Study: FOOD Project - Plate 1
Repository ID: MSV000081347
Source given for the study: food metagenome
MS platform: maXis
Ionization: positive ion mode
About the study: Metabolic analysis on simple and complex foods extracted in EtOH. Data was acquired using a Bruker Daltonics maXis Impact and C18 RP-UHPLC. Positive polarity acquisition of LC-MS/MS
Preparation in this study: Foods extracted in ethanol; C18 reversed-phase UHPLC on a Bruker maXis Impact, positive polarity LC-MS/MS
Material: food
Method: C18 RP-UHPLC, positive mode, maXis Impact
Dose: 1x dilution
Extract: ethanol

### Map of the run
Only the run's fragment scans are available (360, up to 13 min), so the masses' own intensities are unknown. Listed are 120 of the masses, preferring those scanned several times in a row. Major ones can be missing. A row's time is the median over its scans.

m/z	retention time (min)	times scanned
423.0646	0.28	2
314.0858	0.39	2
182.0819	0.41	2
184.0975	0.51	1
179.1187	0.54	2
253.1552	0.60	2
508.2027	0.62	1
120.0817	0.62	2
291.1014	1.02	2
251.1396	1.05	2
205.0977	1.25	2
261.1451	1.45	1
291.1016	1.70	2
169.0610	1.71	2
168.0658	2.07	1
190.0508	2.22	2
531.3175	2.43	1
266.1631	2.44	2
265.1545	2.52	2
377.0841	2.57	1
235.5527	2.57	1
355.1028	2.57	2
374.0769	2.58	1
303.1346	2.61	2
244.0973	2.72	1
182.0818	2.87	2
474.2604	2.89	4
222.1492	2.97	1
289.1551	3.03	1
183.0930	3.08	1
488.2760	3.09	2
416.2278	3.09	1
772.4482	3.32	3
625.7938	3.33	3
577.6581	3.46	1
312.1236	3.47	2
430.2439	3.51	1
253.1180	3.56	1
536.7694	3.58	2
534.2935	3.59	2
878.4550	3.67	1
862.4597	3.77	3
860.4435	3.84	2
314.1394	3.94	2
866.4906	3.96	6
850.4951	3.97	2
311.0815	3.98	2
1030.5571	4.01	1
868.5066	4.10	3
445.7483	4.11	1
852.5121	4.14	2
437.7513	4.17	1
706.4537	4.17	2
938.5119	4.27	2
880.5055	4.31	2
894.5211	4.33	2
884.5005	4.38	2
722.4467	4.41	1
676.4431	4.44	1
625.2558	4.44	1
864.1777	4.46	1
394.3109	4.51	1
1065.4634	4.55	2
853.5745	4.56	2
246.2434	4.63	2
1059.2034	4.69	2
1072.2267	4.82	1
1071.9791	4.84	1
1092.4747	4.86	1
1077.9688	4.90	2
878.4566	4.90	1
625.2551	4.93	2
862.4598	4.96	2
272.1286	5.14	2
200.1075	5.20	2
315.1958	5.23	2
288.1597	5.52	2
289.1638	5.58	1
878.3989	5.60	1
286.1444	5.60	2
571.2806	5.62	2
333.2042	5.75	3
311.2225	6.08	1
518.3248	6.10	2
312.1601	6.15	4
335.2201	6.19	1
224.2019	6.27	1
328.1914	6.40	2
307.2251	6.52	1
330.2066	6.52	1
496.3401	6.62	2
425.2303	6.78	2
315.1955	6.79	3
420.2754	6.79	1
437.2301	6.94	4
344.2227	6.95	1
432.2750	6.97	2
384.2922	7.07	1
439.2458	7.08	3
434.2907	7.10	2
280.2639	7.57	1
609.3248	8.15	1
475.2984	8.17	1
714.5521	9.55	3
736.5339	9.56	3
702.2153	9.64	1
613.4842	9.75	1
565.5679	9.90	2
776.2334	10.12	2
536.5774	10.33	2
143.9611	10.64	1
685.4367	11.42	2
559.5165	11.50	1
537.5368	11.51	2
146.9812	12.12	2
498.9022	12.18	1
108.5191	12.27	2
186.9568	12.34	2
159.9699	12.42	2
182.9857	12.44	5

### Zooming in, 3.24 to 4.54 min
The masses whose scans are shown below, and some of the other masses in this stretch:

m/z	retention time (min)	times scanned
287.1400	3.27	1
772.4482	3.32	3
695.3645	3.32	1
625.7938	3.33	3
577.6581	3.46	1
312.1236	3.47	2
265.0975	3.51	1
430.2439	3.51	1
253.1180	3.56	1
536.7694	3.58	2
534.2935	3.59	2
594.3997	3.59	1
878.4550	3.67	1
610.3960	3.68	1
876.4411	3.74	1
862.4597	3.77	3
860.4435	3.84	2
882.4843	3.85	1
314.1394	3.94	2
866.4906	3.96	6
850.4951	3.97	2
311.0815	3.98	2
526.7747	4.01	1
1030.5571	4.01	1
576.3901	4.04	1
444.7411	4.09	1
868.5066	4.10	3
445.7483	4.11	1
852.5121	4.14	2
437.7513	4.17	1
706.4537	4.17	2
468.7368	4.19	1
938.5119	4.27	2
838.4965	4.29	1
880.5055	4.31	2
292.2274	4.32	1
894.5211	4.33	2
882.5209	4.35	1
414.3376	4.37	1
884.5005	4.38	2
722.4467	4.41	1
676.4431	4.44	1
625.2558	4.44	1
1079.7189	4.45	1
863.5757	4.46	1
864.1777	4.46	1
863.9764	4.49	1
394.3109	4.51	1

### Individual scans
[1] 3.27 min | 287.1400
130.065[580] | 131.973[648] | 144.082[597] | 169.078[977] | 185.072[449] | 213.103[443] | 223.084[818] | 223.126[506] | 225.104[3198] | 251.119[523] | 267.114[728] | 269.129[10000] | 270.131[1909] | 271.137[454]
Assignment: Ion C16H19N2O3+, likely [M+H]+ of C16H18N2O3; structure open.

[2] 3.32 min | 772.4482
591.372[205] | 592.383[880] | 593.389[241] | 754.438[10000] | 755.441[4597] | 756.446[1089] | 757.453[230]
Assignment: Ion formula probably C39H66NO14+.

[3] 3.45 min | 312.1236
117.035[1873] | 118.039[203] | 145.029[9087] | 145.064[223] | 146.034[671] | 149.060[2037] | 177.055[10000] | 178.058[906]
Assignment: The ion is C18H18NO4+.
Peaks:
117.035 C8H5O+ (loss of C10H13NO3)
145.029 C9H5O2+ (loss of C9H13NO2)
149.060 C9H9O2+ (loss of C9H9NO2)
177.055 C10H9O3+ (loss of C8H9NO)

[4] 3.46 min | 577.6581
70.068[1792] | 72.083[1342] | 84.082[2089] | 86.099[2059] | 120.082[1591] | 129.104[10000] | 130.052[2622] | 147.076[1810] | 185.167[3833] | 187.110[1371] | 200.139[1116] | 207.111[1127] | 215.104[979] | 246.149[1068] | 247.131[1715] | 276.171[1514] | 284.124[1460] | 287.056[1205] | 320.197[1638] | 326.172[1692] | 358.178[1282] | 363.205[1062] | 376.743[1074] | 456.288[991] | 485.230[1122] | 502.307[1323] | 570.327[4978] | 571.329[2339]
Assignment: Fragments with one fitting formula: 120.082 C8H10N+, 84.082 C5H10N+. Commonly read as 120.082 (phenylalanine immonium), 84.082 (lysine or pipecolate immonium), though other structures fit.

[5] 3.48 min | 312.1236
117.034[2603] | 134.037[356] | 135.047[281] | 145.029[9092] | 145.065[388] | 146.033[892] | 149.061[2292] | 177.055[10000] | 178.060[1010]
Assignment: The ion is C18H18NO4+.
Peaks:
117.034 C8H5O+ (loss of C10H13NO3)
145.029 C9H5O2+ (loss of C9H13NO2)
149.061 C9H9O2+ (loss of C9H9NO2)
177.055 C10H9O3+ (loss of C8H9NO)

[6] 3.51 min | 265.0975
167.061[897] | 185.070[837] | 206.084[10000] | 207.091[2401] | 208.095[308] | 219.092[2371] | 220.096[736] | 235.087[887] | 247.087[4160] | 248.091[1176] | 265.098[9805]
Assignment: Likely Perlolyrine, OCc1ccc(-c2nccc3c2[nH]c2ccccc23)o1 (C16H12N2O2, [M+H]+).
Structure candidates for C16H12N2O2 [M+H]+, most likely first:
0.74 Perlolyrine, OCc1ccc(-c2nccc3c2[nH]c2ccccc23)o1
0.26 not listed
Peaks:
167.061 C11H7N2+ from *c1nccc2c1[nH]c1ccccc12
206.084 C14H10N2+•
219.092 C15H11N2+ (loss of CH2O2)
247.087 C16H11N2O+ (loss of H2O)
265.098 C16H13N2O2+ (precursor)

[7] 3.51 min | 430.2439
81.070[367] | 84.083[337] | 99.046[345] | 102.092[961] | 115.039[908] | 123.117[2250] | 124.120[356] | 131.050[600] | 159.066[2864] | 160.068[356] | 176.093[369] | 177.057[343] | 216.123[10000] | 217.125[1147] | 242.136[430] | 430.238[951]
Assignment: Likely COC(=O)CCC(=O)OCCN1C(C)(C)CC(OC(=O)CCC(=O)OC)CC1(C)C (C21H35NO8, [M+H]+). Likely class: Carboxylic acids and derivatives.
Structure candidates for C21H35NO8 [M+H]+, most likely first:
0.78 COC(=O)CCC(=O)OCCN1C(C)(C)CC(OC(=O)CCC(=O)OC)CC1(C)C
0.22 not listed
Peaks:
102.092 C5H12NO+
115.039 C5H7O3+ from *C(=O)CCC(=O)OC
123.117 C9H15+
131.050 C9H7O+
159.066 C7H11O4+ from *CCOC(=O)CCC(=O)OC
216.123 C10H18NO4+

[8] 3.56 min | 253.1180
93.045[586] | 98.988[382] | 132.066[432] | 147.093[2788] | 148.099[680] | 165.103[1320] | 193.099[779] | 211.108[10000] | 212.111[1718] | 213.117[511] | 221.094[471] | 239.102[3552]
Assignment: Losses from the precursor: C2H2O to 211.108. Fragments with one fitting formula: 93.045 C5H5N2+.

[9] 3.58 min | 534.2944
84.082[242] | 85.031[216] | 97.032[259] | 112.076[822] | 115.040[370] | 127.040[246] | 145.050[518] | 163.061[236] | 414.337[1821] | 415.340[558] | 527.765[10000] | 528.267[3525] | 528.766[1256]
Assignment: Ion formula probably C25H44NO11+. Much of the strong signal is not assigned to this ion.

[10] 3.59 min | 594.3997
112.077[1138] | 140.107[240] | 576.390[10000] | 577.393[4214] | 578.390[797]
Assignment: Losses from the precursor: H2O to 576.390. Fragments with one fitting formula: 112.077 C6H10NO+.

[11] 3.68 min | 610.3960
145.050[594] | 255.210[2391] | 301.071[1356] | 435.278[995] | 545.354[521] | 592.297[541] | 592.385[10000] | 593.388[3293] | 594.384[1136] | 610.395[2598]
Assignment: Ion C33H56NO9+, likely [M+H]+ of C33H55NO9; structure open. Likely class: Steroids and steroid derivatives.
Structure candidates for C33H55NO9 [M+H]+, most likely first:
0.18 CC1C2C(CC3C4CCC5CC(OC6OC(CO)C(O)C(O)C6O)CCC5(C)C4CCC32C)OC12NCC(CO)CC2O (in silico)
0.82 not listed
Peaks:
145.050 C6H9O4+
301.071 C16H13O6+
435.278 C25H39O6+ (loss of C8H17NO3)
592.385 C33H54NO8+ (loss of H2O)
610.395 C33H56NO9+ (precursor)

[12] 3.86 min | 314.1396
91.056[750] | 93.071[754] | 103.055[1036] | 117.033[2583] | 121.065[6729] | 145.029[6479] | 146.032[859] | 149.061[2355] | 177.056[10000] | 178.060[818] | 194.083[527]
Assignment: Putatively feruloyltyramine (C18H19NO4, [M+H]+): COc1cc(C=CC(=O)NCCc2ccc(O)cc2)ccc1O. (Benzenoids / Phenols).
Peaks:
91.056 C7H7+ benzyl/tropylium
93.071 C7H9+
103.055 C8H7+
117.033 C8H5O+ (loss of C10H15NO3)
121.065 C8H9O+ from *CCc1ccc(O)cc1
145.029 C9H5O2+ (loss of C9H15NO2)
149.061 C9H9O2+ from *C=Cc1ccc(O)c(OC)c1
177.056 C10H9O3+ feruloyl acylium
194.083 C10H12NO3+ from *NC(=O)C=Cc1ccc(O)c(OC)c1

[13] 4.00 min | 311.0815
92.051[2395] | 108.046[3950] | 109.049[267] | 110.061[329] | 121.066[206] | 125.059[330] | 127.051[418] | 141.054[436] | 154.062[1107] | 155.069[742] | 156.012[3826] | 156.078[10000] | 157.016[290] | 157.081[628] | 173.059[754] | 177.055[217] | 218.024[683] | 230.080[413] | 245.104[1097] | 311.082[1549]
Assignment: Likely Sulfadimethoxine, COc1cc(NS(=O)(=O)c2ccc(N)cc2)nc(OC)n1 (C12H14N4O4S, [M+H]+). Likely class: Benzene and substituted derivatives.
Structure candidates for C12H14N4O4S [M+H]+, most likely first:
0.79 Sulfadimethoxine, COc1cc(NS(=O)(=O)c2ccc(N)cc2)nc(OC)n1
0.09 sulphamoprine, COc1cc(OC)nc(NS(=O)(=O)c2ccc(N)cc2)n1
0.05 Sulfadoxine, COc1ncnc(NS(=O)(=O)c2ccc(N)cc2)c1OC
0.07 not listed
Peaks:
92.051 C6H6N+ from *c1ccc(N)cc1
108.046 C6H6NO+
127.051 C5H7N2O2+ (loss of C7H8N2O2S)
154.062 C6H8N3O2+ from *Nc1cc(OC)nc(OC)n1
156.012 C6H6NO2S+ from *S(=O)(=O)c1ccc(N)cc1
156.078 C6H10N3O2+ from *Nc1cc(OC)nc(OC)n1
218.024 C6H8N3O4S+ from *S(=O)(=O)Nc1cc(OC)nc(OC)n1
245.104 C12H13N4O2+ (loss of H2O2S)
311.082 C12H15N4O4S+ (precursor)

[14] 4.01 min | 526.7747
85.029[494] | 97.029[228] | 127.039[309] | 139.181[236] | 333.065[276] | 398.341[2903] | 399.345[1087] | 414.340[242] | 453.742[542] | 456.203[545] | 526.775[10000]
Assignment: Fragments with one fitting formula: 97.029 C5H5O2+, 85.029 C4H5O2+.

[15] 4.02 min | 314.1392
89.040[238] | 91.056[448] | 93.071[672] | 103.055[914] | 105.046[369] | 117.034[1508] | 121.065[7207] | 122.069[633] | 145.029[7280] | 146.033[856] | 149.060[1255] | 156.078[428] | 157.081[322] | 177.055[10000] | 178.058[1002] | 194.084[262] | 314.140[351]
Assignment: Level 2: feruloyltyramine | C18H19NO4 | [M+H]+ | COc1cc(C=CC(=O)NCCc2ccc(O)cc2)ccc1O.
Peaks:
89.040 C7H5+
93.071 C7H9+
103.055 C8H7+
117.034 C8H5O+ (loss of C10H15NO3)
121.065 C8H9O+ from *CCc1ccc(O)cc1
145.029 C9H5O2+ (loss of C9H15NO2)
149.060 C9H9O2+ from *C=Cc1ccc(O)c(OC)c1
177.055 C10H9O3+ feruloyl acylium
314.140 C18H20NO4+ (precursor)

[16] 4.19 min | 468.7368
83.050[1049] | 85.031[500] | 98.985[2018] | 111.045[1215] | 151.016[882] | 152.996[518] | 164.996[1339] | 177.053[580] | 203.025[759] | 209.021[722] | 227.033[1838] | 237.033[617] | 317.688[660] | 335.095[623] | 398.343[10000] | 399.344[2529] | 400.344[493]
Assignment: Fragments with one fitting formula: 111.045 C6H7O2+, 83.050 C5H7O+.

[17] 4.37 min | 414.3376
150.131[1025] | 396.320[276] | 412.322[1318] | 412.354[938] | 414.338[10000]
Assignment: The ion is C27H44NO2+.

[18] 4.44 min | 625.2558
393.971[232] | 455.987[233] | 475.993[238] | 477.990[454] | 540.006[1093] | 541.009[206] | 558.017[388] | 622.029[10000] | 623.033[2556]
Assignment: Ion formula probably C36H37N2O8+. Much of the strong signal is not assigned to this ion.

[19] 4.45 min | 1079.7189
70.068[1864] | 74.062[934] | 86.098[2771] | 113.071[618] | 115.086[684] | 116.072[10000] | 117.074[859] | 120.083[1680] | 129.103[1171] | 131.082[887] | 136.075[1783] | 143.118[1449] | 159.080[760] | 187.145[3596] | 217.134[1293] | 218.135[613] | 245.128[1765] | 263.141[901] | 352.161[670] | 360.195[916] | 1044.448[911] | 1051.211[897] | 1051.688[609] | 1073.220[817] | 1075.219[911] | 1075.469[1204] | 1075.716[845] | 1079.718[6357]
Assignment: Fragments with one fitting formula: 131.082 C5H11N2O2+, 129.103 C6H13N2O+, 113.071 C5H9N2O+.

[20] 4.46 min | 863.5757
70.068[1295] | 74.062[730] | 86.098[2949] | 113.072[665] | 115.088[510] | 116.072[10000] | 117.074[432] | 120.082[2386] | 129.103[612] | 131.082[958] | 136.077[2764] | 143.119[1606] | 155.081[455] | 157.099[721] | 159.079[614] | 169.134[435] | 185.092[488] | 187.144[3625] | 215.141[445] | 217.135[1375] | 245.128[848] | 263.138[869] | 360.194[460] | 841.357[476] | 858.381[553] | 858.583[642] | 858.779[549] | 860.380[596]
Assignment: Fragments with one fitting formula: 143.119 C7H15N2O+, 136.077 C8H10NO+, 131.082 C5H11N2O2+, 120.082 C8H10N+, 116.072 C5H10NO2+, 115.088 C5H11N2O+, 113.072 C5H9N2O+. Commonly read as 136.077 (tyrosine immonium), 120.082 (phenylalanine immonium), though other structures fit.

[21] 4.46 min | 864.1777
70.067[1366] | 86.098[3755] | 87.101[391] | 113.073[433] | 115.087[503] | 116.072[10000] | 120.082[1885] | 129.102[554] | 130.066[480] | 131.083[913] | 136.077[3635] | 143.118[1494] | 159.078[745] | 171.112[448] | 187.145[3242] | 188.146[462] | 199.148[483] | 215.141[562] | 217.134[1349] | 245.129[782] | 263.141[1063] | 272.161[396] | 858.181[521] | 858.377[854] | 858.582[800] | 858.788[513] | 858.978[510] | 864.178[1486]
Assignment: Fragments with one fitting formula: 136.077 C8H10NO+, 131.083 C5H11N2O2+, 120.082 C8H10N+, 116.072 C5H10NO2+, 115.087 C5H11N2O+. Commonly read as 136.077 (tyrosine immonium), 120.082 (phenylalanine immonium), though other structures fit.

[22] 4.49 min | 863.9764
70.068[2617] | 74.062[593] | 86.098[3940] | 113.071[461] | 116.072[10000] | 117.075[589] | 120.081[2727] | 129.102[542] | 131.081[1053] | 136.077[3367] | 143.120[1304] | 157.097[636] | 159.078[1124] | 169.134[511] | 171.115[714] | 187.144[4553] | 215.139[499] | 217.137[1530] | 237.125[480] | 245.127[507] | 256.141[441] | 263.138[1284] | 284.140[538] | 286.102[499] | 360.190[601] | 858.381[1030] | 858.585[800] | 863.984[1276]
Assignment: Fragments with one fitting formula: 159.078 C6H11N2O3+, 136.077 C8H10NO+, 120.081 C8H10N+, 116.072 C5H10NO2+, 86.098 C5H12N+. Commonly read as 136.077 (tyrosine immonium), 120.081 (phenylalanine immonium), 86.098 (leucine or isoleucine immonium), though other structures fit.

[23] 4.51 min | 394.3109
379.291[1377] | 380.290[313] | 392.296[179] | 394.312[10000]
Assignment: The ion is C27H40NO+.

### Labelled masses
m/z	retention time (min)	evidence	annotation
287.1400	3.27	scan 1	probably C16H18N2O3 [M+H]+
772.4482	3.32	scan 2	tentatively C39H66NO14+
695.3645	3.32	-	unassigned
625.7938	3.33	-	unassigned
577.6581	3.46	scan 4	unassigned
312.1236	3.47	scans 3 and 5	C18H18NO4+
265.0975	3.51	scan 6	likely Perlolyrine, C16H12N2O2 [M+H]+
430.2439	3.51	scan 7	likely COC(=O)CCC(=O)OCCN1C(C)(C)CC(OC(=O)CCC(=O)OC)CC1(C)C, C21H35NO8 [M+H]+, usually a lab contaminant
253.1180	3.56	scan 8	unassigned
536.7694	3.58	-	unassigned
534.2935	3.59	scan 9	tentatively C25H44NO11+ (the spectrum may be mixed)
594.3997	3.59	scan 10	unassigned
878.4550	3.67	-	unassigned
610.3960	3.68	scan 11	probably C33H55NO9 [M+H]+
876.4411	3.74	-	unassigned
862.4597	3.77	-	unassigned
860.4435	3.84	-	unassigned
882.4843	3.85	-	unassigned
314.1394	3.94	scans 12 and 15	putatively feruloyltyramine, C18H19NO4 [M+H]+
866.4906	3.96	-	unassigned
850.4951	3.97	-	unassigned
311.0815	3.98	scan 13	likely Sulfadimethoxine, C12H14N4O4S [M+H]+, often an added standard
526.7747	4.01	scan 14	unassigned
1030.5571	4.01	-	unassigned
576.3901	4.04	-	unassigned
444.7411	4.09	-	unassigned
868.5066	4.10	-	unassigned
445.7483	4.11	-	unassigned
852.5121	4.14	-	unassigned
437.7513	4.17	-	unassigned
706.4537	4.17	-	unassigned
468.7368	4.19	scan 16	unassigned
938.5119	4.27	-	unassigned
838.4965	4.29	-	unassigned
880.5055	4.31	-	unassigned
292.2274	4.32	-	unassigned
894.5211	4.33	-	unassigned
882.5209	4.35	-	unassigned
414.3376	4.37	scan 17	probably C27H44NO2+
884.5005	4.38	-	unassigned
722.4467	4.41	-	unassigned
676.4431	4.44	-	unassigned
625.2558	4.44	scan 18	tentatively C36H37N2O8+ (the spectrum may be mixed)
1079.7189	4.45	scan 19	unassigned
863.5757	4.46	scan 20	unassigned
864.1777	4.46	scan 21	unassigned
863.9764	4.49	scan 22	unassigned
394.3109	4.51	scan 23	probably C27H40NO+